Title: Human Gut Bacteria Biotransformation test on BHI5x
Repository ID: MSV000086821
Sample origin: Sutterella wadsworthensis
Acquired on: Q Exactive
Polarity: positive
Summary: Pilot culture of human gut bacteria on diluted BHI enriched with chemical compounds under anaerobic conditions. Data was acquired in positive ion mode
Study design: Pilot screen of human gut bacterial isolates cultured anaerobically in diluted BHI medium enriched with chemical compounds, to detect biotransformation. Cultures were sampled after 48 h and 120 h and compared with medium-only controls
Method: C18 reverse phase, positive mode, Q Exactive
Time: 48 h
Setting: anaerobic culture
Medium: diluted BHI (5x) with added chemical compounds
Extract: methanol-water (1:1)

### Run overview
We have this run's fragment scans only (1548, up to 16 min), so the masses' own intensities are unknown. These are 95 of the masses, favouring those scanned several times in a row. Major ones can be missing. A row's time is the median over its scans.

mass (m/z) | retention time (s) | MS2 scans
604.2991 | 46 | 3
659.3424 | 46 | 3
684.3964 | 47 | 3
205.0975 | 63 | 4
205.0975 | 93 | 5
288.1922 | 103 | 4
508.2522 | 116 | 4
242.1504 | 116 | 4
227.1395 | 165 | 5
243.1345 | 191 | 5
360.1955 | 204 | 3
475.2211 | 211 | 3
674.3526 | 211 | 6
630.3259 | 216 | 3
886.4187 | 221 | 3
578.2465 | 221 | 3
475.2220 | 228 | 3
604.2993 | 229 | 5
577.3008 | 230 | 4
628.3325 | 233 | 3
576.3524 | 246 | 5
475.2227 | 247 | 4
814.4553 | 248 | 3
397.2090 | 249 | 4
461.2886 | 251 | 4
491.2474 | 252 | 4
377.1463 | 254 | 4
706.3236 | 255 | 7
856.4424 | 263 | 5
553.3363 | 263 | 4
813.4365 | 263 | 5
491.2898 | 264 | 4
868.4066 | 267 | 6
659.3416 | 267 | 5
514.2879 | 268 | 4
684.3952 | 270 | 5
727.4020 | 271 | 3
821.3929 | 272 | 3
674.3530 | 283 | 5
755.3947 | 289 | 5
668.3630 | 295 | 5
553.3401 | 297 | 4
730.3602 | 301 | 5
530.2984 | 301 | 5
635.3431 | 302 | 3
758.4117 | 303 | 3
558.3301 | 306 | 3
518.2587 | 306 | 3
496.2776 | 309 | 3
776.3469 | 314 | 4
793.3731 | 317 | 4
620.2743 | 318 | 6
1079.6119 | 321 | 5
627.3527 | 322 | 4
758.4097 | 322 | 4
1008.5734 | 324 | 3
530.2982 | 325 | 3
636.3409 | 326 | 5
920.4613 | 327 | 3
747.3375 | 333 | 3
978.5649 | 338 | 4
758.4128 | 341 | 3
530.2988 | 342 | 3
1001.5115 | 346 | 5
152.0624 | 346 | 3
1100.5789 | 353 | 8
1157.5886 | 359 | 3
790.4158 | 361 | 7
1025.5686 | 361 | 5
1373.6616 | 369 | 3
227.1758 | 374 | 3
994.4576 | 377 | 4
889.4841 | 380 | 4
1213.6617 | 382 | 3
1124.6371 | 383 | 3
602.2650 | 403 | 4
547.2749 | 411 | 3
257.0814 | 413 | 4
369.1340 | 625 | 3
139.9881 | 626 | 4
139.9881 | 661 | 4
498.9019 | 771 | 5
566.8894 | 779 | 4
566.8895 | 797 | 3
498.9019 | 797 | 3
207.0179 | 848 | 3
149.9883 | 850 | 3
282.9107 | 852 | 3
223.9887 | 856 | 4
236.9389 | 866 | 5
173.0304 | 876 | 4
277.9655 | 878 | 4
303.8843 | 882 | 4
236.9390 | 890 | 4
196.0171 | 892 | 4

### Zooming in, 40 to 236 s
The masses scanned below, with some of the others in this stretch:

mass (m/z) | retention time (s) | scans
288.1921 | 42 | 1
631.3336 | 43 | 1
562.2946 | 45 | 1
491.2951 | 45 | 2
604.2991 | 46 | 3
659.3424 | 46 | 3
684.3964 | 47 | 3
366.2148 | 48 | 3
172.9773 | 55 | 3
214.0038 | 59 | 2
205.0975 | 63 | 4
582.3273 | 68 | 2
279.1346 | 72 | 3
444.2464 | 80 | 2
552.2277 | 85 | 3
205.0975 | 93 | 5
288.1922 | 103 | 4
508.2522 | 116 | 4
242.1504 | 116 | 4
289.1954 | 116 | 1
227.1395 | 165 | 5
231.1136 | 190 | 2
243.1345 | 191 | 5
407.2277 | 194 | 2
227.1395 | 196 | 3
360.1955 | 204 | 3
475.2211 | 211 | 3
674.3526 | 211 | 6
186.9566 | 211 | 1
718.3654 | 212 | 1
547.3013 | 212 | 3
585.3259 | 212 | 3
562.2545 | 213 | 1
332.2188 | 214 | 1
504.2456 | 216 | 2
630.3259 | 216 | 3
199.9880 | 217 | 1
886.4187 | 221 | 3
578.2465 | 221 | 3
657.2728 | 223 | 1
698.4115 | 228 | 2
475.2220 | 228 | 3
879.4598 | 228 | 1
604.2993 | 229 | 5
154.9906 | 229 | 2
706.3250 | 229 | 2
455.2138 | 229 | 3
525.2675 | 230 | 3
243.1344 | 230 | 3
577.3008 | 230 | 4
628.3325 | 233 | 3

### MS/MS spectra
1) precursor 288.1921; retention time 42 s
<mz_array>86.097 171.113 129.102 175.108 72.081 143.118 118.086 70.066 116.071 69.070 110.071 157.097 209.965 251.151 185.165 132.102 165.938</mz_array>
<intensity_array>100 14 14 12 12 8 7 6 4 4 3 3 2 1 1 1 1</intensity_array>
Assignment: [M+H]+ of C13H25N3O4; a weak lead is Ile-Gly-Val, CCC(C)C(N)C(=O)NCC(=O)NC(C(=O)O)C(C)C or something close to it. Class: Polypeptides.
Annotated peaks:
- 69.070 = C5H9+
- 70.066 = C4H8N+
- 72.081 = C4H10N+
- 86.097 = C5H12N+
- 116.071 = C5H10NO2+
- 118.086 = C5H12NO2+
- 129.102 = C6H13N2O+
- 143.118 = C7H15N2O+
- 171.113 = C8H15N2O2+
- 175.108 = C7H15N2O3+

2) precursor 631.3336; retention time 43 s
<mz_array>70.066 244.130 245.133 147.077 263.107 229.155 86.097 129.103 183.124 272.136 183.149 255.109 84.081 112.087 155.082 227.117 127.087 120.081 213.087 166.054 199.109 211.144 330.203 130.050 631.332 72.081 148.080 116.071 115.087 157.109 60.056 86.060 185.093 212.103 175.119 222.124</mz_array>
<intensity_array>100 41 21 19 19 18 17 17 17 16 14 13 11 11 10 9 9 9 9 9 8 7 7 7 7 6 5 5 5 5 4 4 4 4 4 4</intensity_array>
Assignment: By mass alone: 155.082 C7H11N2O2+, 147.077 C5H11N2O3+, 130.050 C5H8NO3+, 129.103 C6H13N2O+, 127.087 C6H11N2O+, 120.081 C8H10N+, 112.087 C5H10N3+, 86.097 C5H12N+, 84.081 C5H10N+, 72.081 C4H10N+, 70.066 C4H8N+. Possible markers: 86.097 (leucine or isoleucine immonium), 70.066 (proline immonium). No confident formula. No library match.

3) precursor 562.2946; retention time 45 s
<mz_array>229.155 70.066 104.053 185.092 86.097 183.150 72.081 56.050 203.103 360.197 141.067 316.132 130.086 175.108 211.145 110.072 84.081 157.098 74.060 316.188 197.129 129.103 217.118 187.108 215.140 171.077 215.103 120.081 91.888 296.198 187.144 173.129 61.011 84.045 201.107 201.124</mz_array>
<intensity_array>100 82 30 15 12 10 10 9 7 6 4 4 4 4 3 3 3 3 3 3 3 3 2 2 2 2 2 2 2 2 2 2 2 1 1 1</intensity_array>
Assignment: By mass alone: 86.097 C5H12N+, 72.081 C4H10N+, 70.066 C4H8N+. Possible markers: 70.066 (proline immonium). No confident formula. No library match.

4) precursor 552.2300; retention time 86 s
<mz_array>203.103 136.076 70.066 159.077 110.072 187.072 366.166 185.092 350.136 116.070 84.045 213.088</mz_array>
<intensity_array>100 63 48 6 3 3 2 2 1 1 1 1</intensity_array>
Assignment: [M+H]+ of C24H33N5O10; a weak lead is CC(NC(=O)C(N)CC(=O)O)C(=O)NC(Cc1ccc(O)cc1)C(=O)N1CCCC1C(=O)NC(CO)C(=O)O or something close to it. Class: Polypeptides.
Annotated peaks:
- 70.066 = C4H8N+
- 136.076 = C8H10NO+
- 159.077 = C6H11N2O3+
- 203.103 = C8H15N2O4+
Chance of each structure for C24H33N5O10 [M+H]+:
- CC(NC(=O)C(N)CC(=O)O)C(=O)NC(Cc1ccc(O)cc1)C(=O)N1CCCC1C(=O)NC(CO)C(=O)O, p=0.24
- NCC(=O)NC(CCC(=O)O)C(=O)NC(Cc1ccc(O)cc1)C(=O)N1CCCC1C(=O)NC(CO)C(=O)O (in silico), p=0.03
- something else, p=0.73

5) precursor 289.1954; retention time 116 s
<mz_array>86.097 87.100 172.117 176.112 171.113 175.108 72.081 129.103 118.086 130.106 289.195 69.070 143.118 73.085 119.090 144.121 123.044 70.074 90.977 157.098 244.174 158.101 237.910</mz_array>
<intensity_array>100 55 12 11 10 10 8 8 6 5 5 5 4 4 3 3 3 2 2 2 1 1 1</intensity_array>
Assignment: Ion formula probably C13H26N3O4+. The selected precursor is its M+1 isotope peak.

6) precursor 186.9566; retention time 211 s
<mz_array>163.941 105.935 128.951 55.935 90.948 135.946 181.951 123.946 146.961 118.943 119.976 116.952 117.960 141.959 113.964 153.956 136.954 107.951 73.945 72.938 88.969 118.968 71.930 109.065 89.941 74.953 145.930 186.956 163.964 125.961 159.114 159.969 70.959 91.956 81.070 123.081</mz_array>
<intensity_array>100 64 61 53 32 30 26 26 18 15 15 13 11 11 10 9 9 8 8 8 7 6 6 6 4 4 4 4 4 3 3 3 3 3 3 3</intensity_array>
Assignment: Likely inorganic or metal-containing ion.

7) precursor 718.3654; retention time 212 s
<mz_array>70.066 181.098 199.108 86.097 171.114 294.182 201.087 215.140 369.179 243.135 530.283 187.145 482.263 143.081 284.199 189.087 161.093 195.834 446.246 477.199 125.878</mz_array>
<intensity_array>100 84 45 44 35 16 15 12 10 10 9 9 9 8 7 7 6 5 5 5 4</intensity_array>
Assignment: Likely formula C30H51N7O13 ([M+H]+, ion C30H52N7O13+).
Annotated peaks:
- 70.066 = C4H8N+
- 86.097 = C5H12N+
- 143.081 = C6H11N2O2+
- 161.093 = C6H13N2O3+
- 171.114 = C8H15N2O2+
- 181.098 = C9H13N2O2+
- 187.145 = C9H19N2O2+
- 189.087 = C7H13N2O4+
- 199.108 = C9H15N2O3+
- 201.087 = C8H13N2O4+
- 215.140 = C10H19N2O3+
- 294.182 = C15H24N3O3+
- 369.179 = C18H27NO7+•
- 482.263 = C22H36N5O7+

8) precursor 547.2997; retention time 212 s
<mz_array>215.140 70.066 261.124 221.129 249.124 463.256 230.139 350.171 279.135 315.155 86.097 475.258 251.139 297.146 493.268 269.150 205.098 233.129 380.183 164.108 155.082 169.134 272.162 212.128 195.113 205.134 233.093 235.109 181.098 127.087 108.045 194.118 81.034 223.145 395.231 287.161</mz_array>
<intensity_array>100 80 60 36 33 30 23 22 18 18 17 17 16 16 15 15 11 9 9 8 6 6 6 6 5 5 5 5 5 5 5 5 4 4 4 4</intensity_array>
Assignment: Losses from the precursor: 3 H2O to 493.268. By mass alone: 169.134 C9H17N2O+, 164.108 C10H14NO+, 155.082 C7H11N2O2+, 86.097 C5H12N+, 70.066 C4H8N+. Possible markers: 86.097 (leucine or isoleucine immonium), 70.066 (proline immonium). No confident formula. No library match.

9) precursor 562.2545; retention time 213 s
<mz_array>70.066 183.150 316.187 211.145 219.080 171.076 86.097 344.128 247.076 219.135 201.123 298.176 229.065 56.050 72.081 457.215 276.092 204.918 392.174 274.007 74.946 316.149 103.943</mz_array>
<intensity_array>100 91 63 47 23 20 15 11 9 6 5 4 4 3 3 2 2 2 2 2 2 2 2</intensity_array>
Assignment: Likely formula C23H39N5O9S ([M+H]+, ion C23H40N5O9S+). Class: Polypeptides.
Annotated peaks:
- 70.066 = C4H8N+
- 86.097 = C5H12N+
- 171.076 = C7H11N2O3+
- 183.150 = C10H19N2O+
- 201.123 = C9H17N2O3+
- 211.145 = C11H19N2O2+
- 219.135 = C9H19N2O4+
- 298.176 = C14H24N3O4+
- 316.187 = C14H26N3O5+
- 344.128 = C14H22N3O5S+
Chance of each structure for C23H39N5O9S [M+H]+:
- CSCCC(NC(=O)C(N)CC(=O)O)C(=O)N1CCCC1C(=O)NC(CC(C)C)C(=O)NC(CO)C(=O)O (in silico), p=0.11
- something else, p=0.89

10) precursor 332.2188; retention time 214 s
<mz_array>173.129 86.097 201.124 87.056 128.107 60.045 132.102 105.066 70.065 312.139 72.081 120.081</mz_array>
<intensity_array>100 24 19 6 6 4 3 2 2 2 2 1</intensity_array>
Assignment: Likely formula C15H29N3O5 ([M+H]+, ion C15H30N3O5+). Class: Carboxylic acids and derivatives.
Annotated peaks:
- 86.097 = C5H12N+
- 87.056 = C3H7N2O+
- 128.107 = C7H14NO+
- 173.129 = C8H17N2O2+
- 201.124 = C9H17N2O3+
Chance of each structure for C15H29N3O5 [M+H]+:
- Ser-Ile-Ile, CCC(C)C(NC(=O)C(NC(=O)C(N)CO)C(C)CC)C(=O)O, p=0.16
- Ser-Ile-Leu, CCC(C)C(NC(=O)C(N)CO)C(=O)NC(CC(C)C)C(=O)O, p=0.10
- Ser-Leu-Leu, CC(C)CC(NC(=O)C(CC(C)C)NC(=O)C(N)CO)C(=O)O, p=0.04
- Ser-Leu-Ile, CCC(C)C(NC(=O)C(CC(C)C)NC(=O)C(N)CO)C(=O)O, p=0.04
- something else, p=0.66

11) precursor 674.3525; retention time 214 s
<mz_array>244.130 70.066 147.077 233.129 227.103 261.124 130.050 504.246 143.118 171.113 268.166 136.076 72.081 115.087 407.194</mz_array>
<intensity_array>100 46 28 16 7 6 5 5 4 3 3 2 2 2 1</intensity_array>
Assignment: [M+H]+ of C32H47N7O9; a weak lead is CC(N)C(=O)NC(C(=O)N1CCCC1C(=O)NC(Cc1ccc(O)cc1)C(=O)N1CCCC1C(=O)NC(CCC(N)=O)C(=O)O)C(C)C or something close to it. Class: Carboxylic acids and derivatives.
Annotated peaks:
- 70.066 = C4H8N+
- 130.050 = C5H8NO3+
- 143.118 = C7H15N2O+
- 147.077 = C5H11N2O3+
- 227.103 = C10H15N2O4+
- 233.129 = C13H17N2O2+
- 244.130 = C10H18N3O4+
- 261.124 = C14H17N2O3+
- 504.246 = C24H34N5O7+
Chance of each structure for C32H47N7O9 [M+H]+:
- CC(N)C(=O)NC(C(=O)N1CCCC1C(=O)NC(Cc1ccc(O)cc1)C(=O)N1CCCC1C(=O)NC(CCC(N)=O)C(=O)O)C(C)C, p=0.47
- something else, p=0.53

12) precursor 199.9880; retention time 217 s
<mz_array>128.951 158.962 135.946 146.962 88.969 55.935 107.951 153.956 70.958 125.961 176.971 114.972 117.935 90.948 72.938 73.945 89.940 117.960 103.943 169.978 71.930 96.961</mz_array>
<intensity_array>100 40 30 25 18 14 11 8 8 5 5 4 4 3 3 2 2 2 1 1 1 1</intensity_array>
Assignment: Likely inorganic or metal-containing ion.

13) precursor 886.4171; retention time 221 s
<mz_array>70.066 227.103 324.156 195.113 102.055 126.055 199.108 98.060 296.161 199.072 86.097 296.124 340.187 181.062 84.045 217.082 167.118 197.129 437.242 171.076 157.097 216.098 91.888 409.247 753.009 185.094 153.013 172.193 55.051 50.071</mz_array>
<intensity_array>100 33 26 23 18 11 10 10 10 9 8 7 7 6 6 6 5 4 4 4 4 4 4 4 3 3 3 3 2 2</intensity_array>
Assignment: By mass alone: 126.055 C6H8NO2+, 102.055 C4H8NO2+, 98.060 C5H8NO+, 86.097 C5H12N+, 84.045 C4H6NO+, 70.066 C4H8N+. Possible markers: 70.066 (proline immonium). No confident formula. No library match.

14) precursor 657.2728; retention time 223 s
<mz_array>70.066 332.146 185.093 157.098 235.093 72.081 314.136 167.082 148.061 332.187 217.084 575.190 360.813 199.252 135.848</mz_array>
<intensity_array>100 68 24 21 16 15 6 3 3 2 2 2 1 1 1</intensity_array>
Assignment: Ion formula probably C27H41N6O13+.
Annotated peaks:
- 70.066 = C4H8N+
- 72.081 = C4H10N+
- 157.098 = C7H13N2O2+
- 185.093 = C8H13N2O3+
- 235.093 = C8H15N2O6+
- 314.136 = C13H20N3O6+
- 332.146 = C13H22N3O7+

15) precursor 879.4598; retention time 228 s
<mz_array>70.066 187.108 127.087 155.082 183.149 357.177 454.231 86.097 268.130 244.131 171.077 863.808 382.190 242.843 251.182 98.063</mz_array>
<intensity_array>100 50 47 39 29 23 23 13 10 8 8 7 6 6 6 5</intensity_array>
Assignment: Ion formula probably C39H63N10O13+.
Annotated peaks:
- 70.066 = C4H8N+
- 86.097 = C5H12N+
- 127.087 = C6H11N2O+
- 155.082 = C7H11N2O2+
- 171.077 = C7H11N2O3+
- 183.149 = C10H19N2O+
- 187.108 = C8H15N2O3+
- 244.131 = C11H14N7+
- 251.182 = C8H23N6O3+
- 268.130 = C12H18N3O4+
- 357.177 = C15H25N4O6+

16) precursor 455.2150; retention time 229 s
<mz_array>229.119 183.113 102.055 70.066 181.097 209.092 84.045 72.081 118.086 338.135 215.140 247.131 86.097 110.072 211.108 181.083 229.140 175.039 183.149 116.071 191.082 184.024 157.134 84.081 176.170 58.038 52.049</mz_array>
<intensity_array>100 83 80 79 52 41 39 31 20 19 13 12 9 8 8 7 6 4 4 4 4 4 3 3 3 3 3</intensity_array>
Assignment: Likely formula C20H30N4O8 ([M+H]+, ion C20H31N4O8+). Class: Polypeptides.
Annotated peaks:
- 70.066 = C4H8N+
- 72.081 = C4H10N+
- 84.045 = C4H6NO+
- 86.097 = C5H12N+
- 102.055 = C4H8NO2+
- 110.072 = C5H8N3+
- 116.071 = C5H10NO2+
- 118.086 = C5H12NO2+
- 175.039 = C10H7O3+
- 181.083 = C5H13N2O5+
- 181.097 = C9H13N2O2+
- 183.113 = C9H15N2O2+
- 183.149 = C10H19N2O+
- 209.092 = C10H13N2O3+
- 211.108 = C10H15N2O3+
- 215.140 = C10H19N2O3+
- 229.119 = C10H17N2O4+
- 338.135 = C15H20N3O6+
Chance of each structure for C20H32N4O9 [M+H-H2O]+:
- CC(C)C(NC(=O)C(CCC(=O)O)NC(=O)C1CCCN1C(=O)C(N)CCC(=O)O)C(=O)O (in silico), p=0.10
- something else, p=0.90

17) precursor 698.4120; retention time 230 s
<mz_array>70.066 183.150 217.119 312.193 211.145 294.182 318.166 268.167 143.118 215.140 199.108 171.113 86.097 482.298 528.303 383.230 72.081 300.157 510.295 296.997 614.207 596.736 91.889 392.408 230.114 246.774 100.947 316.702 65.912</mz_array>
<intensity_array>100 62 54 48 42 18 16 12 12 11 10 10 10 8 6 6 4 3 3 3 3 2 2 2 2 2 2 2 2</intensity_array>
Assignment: Likely formula C32H55N7O10 ([M+H]+, ion C32H56N7O10+).
Annotated peaks:
- 70.066 = C4H8N+
- 72.081 = C4H10N+
- 86.097 = C5H12N+
- 143.118 = C7H15N2O+
- 171.113 = C8H15N2O2+
- 183.150 = C10H19N2O+
- 199.108 = C9H15N2O3+
- 211.145 = C11H19N2O2+
- 215.140 = C10H19N2O3+
- 217.119 = C9H17N2O4+
- 268.167 = C13H22N3O3+
- 294.182 = C15H24N3O3+
- 312.193 = C15H26N3O4+
- 318.166 = C13H24N3O6+
- 383.230 = C18H31N4O5+
- 528.303 = C24H42N5O8+

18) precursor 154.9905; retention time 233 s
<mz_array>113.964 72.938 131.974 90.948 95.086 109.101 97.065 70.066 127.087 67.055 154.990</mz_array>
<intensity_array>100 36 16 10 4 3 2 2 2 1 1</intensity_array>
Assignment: Likely inorganic or metal-containing ion.

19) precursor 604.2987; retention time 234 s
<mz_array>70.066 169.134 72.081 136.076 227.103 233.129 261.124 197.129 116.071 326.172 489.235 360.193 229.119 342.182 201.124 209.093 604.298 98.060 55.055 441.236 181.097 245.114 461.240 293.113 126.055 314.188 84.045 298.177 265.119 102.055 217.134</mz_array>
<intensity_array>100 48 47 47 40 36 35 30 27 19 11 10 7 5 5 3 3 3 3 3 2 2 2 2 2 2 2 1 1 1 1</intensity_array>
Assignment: [M+H]+ of C29H41N5O9; a weak lead is beta-casochemotide-1, CC(C)C(NC(=O)C1CCCN1C(=O)C(N)Cc1ccc(O)cc1)C(=O)NC(CCC(=O)O)C(=O)N1CCCC1C(=O)O or something close to it. Class: Polypeptides.
Annotated peaks:
- 70.066 = C4H8N+
- 72.081 = C4H10N+
- 116.071 = C5H10NO2+
- 136.076 = C8H10NO+
- 169.134 = C9H17N2O+
- 197.129 = C10H17N2O2+
- 201.124 = C9H17N2O3+
- 227.103 = C10H15N2O4+
- 229.119 = C10H17N2O4+
- 233.129 = C13H17N2O2+
- 261.124 = C14H17N2O3+
- 326.172 = C15H24N3O5+
- 342.182 = C19H24N3O3+
- 360.193 = C19H26N3O4+
- 489.235 = C24H33N4O7+
- 604.298 = C29H42N5O9+ precursor

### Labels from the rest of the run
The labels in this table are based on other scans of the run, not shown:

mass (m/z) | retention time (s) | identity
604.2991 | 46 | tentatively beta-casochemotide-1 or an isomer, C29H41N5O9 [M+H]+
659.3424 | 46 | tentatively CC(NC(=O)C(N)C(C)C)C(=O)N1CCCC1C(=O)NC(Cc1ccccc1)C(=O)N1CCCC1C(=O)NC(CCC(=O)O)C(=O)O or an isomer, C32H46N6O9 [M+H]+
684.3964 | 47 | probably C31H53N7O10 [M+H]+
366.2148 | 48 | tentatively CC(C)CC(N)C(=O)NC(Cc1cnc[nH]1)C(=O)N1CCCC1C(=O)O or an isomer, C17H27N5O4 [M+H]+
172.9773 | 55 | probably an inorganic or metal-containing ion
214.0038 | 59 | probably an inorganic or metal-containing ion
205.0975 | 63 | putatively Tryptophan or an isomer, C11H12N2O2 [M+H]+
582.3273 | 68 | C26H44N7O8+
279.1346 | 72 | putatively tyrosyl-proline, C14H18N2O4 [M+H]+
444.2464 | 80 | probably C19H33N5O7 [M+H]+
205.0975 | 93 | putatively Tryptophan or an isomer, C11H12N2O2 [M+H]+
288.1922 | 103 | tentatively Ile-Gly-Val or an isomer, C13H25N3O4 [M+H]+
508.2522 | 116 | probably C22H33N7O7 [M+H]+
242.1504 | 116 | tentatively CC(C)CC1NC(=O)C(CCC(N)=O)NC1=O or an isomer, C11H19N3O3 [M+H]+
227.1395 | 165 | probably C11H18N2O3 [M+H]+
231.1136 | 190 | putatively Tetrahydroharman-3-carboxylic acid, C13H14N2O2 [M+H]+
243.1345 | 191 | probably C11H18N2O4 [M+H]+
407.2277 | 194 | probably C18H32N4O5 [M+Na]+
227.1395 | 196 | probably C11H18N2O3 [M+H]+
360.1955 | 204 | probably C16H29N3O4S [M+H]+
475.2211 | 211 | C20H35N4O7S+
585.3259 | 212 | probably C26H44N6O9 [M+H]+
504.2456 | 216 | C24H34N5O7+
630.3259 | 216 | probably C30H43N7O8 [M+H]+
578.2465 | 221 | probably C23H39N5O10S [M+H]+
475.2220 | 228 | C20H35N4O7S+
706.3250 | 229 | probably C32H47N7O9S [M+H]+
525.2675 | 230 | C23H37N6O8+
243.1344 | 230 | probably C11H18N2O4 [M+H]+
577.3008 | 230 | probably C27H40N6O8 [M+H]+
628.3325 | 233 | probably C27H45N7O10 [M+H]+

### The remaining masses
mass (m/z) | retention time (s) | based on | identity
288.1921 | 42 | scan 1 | tentatively Ile-Gly-Val or an isomer, C13H25N3O4 [M+H]+
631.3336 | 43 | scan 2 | unlabelled
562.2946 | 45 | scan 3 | unlabelled
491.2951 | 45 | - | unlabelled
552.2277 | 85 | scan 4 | tentatively CC(NC(=O)C(N)CC(=O)O)C(=O)NC(Cc1ccc(O)cc1)C(=O)N1CCCC1C(=O)NC(CO)C(=O)O or an isomer, C24H33N5O10 [M+H]+
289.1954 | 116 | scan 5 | perhaps an isotope peak of C13H26N3O4+
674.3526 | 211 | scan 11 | tentatively CC(N)C(=O)NC(C(=O)N1CCCC1C(=O)NC(Cc1ccc(O)cc1)C(=O)N1CCCC1C(=O)NC(CCC(N)=O)C(=O)O)C(C)C or an isomer, C32H47N7O9 [M+H]+
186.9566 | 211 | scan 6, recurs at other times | probably an inorganic or metal-containing ion (perhaps background, or a peak's tail)
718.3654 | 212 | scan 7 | probably C30H51N7O13 [M+H]+
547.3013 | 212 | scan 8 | unlabelled
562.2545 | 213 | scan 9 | probably C23H39N5O9S [M+H]+
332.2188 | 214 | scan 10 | probably C15H29N3O5 [M+H]+
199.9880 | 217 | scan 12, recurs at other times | probably an inorganic or metal-containing ion (perhaps background, or a peak's tail)
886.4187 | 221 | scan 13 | unlabelled
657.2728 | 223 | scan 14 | tentatively C27H41N6O13+
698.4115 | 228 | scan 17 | probably C32H55N7O10 [M+H]+
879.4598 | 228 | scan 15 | tentatively C39H63N10O13+
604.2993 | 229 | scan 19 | tentatively beta-casochemotide-1 or an isomer, C29H41N5O9 [M+H]+
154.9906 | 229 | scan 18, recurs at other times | probably an inorganic or metal-containing ion (perhaps background, or a peak's tail)
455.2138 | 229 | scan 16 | probably C20H30N4O8 [M+H]+